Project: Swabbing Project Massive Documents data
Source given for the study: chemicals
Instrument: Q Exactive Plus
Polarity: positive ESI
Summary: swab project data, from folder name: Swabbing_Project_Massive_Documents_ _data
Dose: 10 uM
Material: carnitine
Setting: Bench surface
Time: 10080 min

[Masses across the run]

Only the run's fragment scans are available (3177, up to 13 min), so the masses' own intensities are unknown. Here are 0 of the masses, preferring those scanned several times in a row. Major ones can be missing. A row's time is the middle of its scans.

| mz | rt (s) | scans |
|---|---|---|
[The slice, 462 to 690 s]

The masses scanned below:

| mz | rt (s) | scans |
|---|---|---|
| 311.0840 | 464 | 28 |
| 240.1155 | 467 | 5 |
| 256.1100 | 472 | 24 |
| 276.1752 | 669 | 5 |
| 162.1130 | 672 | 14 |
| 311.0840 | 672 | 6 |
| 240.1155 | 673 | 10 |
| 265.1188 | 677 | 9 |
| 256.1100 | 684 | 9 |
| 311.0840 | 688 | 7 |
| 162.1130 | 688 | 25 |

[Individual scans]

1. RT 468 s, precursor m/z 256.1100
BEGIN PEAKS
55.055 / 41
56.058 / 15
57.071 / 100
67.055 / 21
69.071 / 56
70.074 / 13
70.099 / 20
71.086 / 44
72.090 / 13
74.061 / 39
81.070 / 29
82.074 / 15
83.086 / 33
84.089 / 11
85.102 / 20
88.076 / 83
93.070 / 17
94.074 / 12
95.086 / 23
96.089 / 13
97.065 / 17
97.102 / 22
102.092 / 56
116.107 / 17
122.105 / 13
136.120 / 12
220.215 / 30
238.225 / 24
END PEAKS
Ion C13H19ClNO2+, likely [M+H]+ of C13H18ClNO2; structure open. This scan alone may not settle the call.
Assigned peaks: 116.107 C6H14NO+ | 102.092 C5H12NO+ | 97.102 C7H13+ | 97.065 C6H9O+ | 95.086 C7H11+ | 93.070 C7H9+ | 88.076 C4H10NO+ | 85.102 C6H13+ | 83.086 C6H11+ | 81.070 C6H9+ | 74.061 C3H8NO+ | 71.086 C5H11+ | 69.071 C5H9+ | 67.055 C5H7+ | 57.071 C4H9+ | 55.055 C4H7+

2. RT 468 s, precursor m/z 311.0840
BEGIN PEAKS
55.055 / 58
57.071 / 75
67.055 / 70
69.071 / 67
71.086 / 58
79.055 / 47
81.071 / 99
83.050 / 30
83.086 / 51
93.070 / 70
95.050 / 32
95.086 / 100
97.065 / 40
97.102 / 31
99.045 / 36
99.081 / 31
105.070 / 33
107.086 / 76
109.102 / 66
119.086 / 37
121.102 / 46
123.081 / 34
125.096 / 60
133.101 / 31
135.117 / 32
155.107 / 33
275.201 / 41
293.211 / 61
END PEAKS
Ranked ion formulas (unconfirmed): C19H16ClO2+ 0.42; C18H16O3P+ 0.42. By mass alone: 119.086 C9H11+, 109.102 C8H13+, 107.086 C8H11+, 105.070 C8H9+, 99.081 C6H11O+, 97.102 C7H13+, 95.086 C7H11+, 93.070 C7H9+, 83.086 C6H11+, 83.050 C5H7O+, 81.071 C6H9+, 79.055 C6H7+, 71.086 C5H11+, 69.071 C5H9+, 67.055 C5H7+, 57.071 C4H9+, 55.055 C4H7+.

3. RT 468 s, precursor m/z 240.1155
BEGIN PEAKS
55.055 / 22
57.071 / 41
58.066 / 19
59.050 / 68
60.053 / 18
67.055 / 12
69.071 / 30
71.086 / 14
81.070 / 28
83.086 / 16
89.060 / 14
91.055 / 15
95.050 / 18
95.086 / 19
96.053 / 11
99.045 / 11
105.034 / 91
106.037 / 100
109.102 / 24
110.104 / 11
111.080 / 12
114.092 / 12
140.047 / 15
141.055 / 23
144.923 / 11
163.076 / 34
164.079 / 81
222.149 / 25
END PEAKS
Tentative composition C13H19ClNO+. The call may need more than this one scan.
Assigned peaks: 114.092 C6H12NO+ | 111.080 C7H11O+ | 109.102 C8H13+ | 105.034 C7H5O+ | 95.086 C7H11+ | 95.050 C6H7O+ | 91.055 C7H7+ | 83.086 C6H11+ | 81.070 C6H9+ | 71.086 C5H11+ | 69.071 C5H9+ | 67.055 C5H7+ | 59.050 C3H7O+ | 58.066 C3H8N+ | 57.071 C4H9+ | 55.055 C4H7+

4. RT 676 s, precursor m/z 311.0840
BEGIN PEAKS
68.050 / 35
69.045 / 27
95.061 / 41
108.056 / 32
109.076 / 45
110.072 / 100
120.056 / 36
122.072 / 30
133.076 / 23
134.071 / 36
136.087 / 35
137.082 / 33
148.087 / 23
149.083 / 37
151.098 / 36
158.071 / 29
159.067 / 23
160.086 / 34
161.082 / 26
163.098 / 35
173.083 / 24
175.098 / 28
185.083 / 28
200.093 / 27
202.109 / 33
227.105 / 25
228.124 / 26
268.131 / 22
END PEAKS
By mass alone: 109.076 C6H9N2+, 95.061 C5H7N2+, 69.045 C3H5N2+, 68.050 C4H6N+.

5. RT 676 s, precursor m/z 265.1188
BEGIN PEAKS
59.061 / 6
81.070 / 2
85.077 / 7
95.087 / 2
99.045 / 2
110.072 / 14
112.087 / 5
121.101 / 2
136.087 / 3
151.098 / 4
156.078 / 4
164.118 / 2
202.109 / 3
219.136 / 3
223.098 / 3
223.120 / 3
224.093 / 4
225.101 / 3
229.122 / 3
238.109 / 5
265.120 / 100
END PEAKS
Tentative composition C13H17N2O4+. This scan alone may not settle the call.
Assigned peaks: 265.120 precursor | 238.109 C12H16NO4+ | 225.101 C11H15NO4+• | 224.093 C11H14NO4+ | 223.120 C12H17NO3+• | 223.098 C12H15O4+ | 121.101 C9H13+ | 99.045 C5H7O2+ | 95.087 C7H11+ | 85.077 C4H9N2+ | 81.070 C6H9+ | 59.061 C2H7N2+

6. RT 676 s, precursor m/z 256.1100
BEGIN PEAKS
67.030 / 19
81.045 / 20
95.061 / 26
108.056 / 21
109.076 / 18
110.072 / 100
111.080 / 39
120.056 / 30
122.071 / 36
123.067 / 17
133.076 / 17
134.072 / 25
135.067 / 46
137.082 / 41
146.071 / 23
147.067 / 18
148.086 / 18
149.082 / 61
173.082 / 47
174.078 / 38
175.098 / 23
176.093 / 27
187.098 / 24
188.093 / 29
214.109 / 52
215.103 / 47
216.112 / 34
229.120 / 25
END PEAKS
Likely magnesium adduct ion: MgC18H16+.

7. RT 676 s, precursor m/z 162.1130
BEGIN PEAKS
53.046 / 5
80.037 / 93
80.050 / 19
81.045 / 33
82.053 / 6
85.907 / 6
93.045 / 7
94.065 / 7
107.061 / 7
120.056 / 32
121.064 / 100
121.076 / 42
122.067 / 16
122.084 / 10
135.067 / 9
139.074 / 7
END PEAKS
The ion is C7H16NO3+. This scan alone may not settle the call. Some main peaks are unassigned, so the spectrum may be mixed.

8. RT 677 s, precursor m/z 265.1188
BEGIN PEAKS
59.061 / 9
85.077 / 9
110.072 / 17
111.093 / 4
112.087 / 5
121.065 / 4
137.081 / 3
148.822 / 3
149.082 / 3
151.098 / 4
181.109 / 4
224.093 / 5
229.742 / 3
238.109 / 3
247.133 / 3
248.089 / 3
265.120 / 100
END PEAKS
Tentative composition C13H17N2O4+. This scan alone may not settle the call.
Assigned peaks: 265.120 precursor | 224.093 C11H14NO4+ | 181.109 C10H15NO2+• | 137.081 C5H13O4+ | 121.065 C8H9O+ | 85.077 C4H9N2+ | 59.061 C2H7N2+

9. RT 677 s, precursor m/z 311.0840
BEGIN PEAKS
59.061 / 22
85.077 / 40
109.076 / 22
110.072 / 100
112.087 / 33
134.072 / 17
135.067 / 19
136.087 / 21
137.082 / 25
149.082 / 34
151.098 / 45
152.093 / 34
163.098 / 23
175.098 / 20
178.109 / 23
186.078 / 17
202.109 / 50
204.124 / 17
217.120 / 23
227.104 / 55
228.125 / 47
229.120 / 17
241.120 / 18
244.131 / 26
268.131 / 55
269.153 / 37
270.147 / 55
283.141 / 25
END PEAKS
By mass alone: 109.076 C6H9N2+, 85.077 C4H9N2+, 59.061 C2H7N2+.

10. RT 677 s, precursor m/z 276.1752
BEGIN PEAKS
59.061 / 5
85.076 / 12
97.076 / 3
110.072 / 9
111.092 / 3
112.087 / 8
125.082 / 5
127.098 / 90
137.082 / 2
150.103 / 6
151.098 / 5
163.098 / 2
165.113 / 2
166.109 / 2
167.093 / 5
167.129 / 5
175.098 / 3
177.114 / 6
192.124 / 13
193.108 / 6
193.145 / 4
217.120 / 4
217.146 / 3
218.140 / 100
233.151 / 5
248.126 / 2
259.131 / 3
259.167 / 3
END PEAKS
By mass alone: 85.076 C4H9N2+, 59.061 C2H7N2+.

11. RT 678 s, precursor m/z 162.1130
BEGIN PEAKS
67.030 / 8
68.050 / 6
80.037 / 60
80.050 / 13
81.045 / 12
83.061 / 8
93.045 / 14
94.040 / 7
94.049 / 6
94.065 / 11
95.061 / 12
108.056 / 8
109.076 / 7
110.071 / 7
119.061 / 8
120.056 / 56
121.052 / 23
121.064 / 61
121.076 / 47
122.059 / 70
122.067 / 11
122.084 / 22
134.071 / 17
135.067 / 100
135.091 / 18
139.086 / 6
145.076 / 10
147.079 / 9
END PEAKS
The ion is C7H16NO3+. This scan alone may not settle the call.

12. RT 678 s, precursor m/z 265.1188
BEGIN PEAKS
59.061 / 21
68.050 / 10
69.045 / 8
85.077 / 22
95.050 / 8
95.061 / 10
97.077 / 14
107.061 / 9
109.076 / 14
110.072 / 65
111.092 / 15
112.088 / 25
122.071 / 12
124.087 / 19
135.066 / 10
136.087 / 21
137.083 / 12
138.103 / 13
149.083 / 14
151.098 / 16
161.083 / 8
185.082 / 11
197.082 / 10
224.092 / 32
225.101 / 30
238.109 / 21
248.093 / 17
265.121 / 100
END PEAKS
Tentative composition C13H17N2O4+. This scan alone may not settle the call.
Assigned peaks: 265.121 precursor | 248.093 C13H14NO4+ | 238.109 C12H16NO4+ | 225.101 C11H15NO4+• | 224.092 C11H14NO4+ | 197.082 C10H13O4+ | 185.082 C12H11NO+• | 161.083 C10H11NO+• | 151.098 C9H13NO+• | 149.083 C9H11NO+• | 137.083 C8H11NO+• | 135.066 C5H11O4+ | 111.092 C6H11N2+ | 109.076 C6H9N2+ | 107.061 C6H7N2+ | 97.077 C5H9N2+ | 95.061 C5H7N2+ | 95.050 C6H7O+ | 85.077 C4H9N2+ | 69.045 C3H5N2+ | 68.050 C4H6N+ | 59.061 C2H7N2+

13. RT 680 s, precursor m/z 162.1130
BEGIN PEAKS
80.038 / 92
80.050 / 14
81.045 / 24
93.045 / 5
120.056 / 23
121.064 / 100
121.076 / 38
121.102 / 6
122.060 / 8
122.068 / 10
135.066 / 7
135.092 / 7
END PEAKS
Tentative composition C7H16NO3+. The call may need more than this one scan. Some main peaks are unassigned, so the spectrum may be mixed.

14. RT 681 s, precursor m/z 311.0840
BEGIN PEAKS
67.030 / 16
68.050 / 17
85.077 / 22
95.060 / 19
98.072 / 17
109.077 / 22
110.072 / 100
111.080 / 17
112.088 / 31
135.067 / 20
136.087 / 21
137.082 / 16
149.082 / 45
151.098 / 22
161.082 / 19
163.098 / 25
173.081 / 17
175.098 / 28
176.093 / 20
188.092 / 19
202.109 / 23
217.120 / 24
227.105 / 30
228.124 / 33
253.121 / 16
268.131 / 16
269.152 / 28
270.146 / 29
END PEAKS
By mass alone: 136.087 C7H10N3+, 109.077 C6H9N2+, 95.060 C5H7N2+, 85.077 C4H9N2+, 68.050 C4H6N+, 67.030 C3H3N2+.

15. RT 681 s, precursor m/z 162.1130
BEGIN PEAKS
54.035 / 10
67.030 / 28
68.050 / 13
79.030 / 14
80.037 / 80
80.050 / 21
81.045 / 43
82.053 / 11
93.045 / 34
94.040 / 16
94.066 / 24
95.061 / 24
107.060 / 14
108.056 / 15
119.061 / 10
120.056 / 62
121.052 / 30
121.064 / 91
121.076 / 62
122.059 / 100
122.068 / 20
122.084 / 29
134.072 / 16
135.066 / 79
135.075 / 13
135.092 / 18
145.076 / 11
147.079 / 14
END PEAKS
Tentative composition C7H16NO3+. The call may need more than this one scan. Some main peaks are unassigned, so the spectrum may be mixed.

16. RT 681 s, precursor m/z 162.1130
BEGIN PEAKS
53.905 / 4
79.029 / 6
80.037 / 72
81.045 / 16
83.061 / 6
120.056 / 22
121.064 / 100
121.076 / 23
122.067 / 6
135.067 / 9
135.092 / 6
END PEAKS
Tentative composition C7H16NO3+. The call may need more than this one scan. Some main peaks are unassigned, so the spectrum may be mixed.

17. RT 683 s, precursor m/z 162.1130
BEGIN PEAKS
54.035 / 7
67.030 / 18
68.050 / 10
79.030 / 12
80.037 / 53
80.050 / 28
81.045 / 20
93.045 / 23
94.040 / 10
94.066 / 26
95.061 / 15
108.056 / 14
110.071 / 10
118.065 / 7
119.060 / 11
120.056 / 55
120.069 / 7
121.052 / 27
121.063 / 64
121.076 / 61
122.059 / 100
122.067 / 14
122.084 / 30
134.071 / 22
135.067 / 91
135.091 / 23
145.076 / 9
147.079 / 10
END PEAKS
Tentative composition C7H16NO3+. The call may need more than this one scan. Some main peaks are unassigned, so the spectrum may be mixed.

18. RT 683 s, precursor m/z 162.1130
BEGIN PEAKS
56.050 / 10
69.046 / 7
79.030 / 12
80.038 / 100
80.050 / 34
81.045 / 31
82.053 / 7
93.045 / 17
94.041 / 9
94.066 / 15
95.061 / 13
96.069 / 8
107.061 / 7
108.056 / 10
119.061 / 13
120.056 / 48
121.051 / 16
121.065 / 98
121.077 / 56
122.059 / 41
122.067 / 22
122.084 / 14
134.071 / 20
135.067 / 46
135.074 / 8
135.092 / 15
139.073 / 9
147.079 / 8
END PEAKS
Tentative composition C7H16NO3+. The call may need more than this one scan. Some main peaks are unassigned, so the spectrum may be mixed.

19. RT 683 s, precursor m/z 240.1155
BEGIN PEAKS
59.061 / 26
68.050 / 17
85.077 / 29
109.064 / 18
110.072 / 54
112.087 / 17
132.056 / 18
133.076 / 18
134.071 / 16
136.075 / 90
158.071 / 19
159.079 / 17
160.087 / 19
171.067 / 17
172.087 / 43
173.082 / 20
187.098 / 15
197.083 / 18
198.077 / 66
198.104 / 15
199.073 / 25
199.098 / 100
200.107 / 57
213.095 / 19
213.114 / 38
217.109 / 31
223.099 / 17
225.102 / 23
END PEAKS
Likely calcium adduct ion: CaC10H20N2O2+.

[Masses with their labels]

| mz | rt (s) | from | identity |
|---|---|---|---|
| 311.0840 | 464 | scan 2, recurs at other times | not assigned (perhaps background, or a peak's tail) |
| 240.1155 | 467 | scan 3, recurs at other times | tentatively C13H19ClNO+ (perhaps background, or a peak's tail) |
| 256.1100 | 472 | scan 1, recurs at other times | probably C13H18ClNO2 [M+H]+ (perhaps background, or a peak's tail) |
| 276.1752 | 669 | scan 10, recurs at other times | not assigned (perhaps background, or a peak's tail) |
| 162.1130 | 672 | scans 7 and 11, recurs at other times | probably C7H16NO3+ (the spectrum may be mixed) (perhaps background, or a peak's tail) |
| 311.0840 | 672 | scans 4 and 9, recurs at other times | not assigned (perhaps background, or a peak's tail) |
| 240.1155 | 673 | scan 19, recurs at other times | probably a calcium adduct ion (perhaps background, or a peak's tail) |
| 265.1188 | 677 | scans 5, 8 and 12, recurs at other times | tentatively C13H17N2O4+ (perhaps background, or a peak's tail) |
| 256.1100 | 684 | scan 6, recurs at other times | probably a magnesium adduct ion (perhaps background, or a peak's tail) |
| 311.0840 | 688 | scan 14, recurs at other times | not assigned (perhaps background, or a peak's tail) |
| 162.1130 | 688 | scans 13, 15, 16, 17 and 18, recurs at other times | tentatively C7H16NO3+ (the spectrum may be mixed) (perhaps background, or a peak's tail) |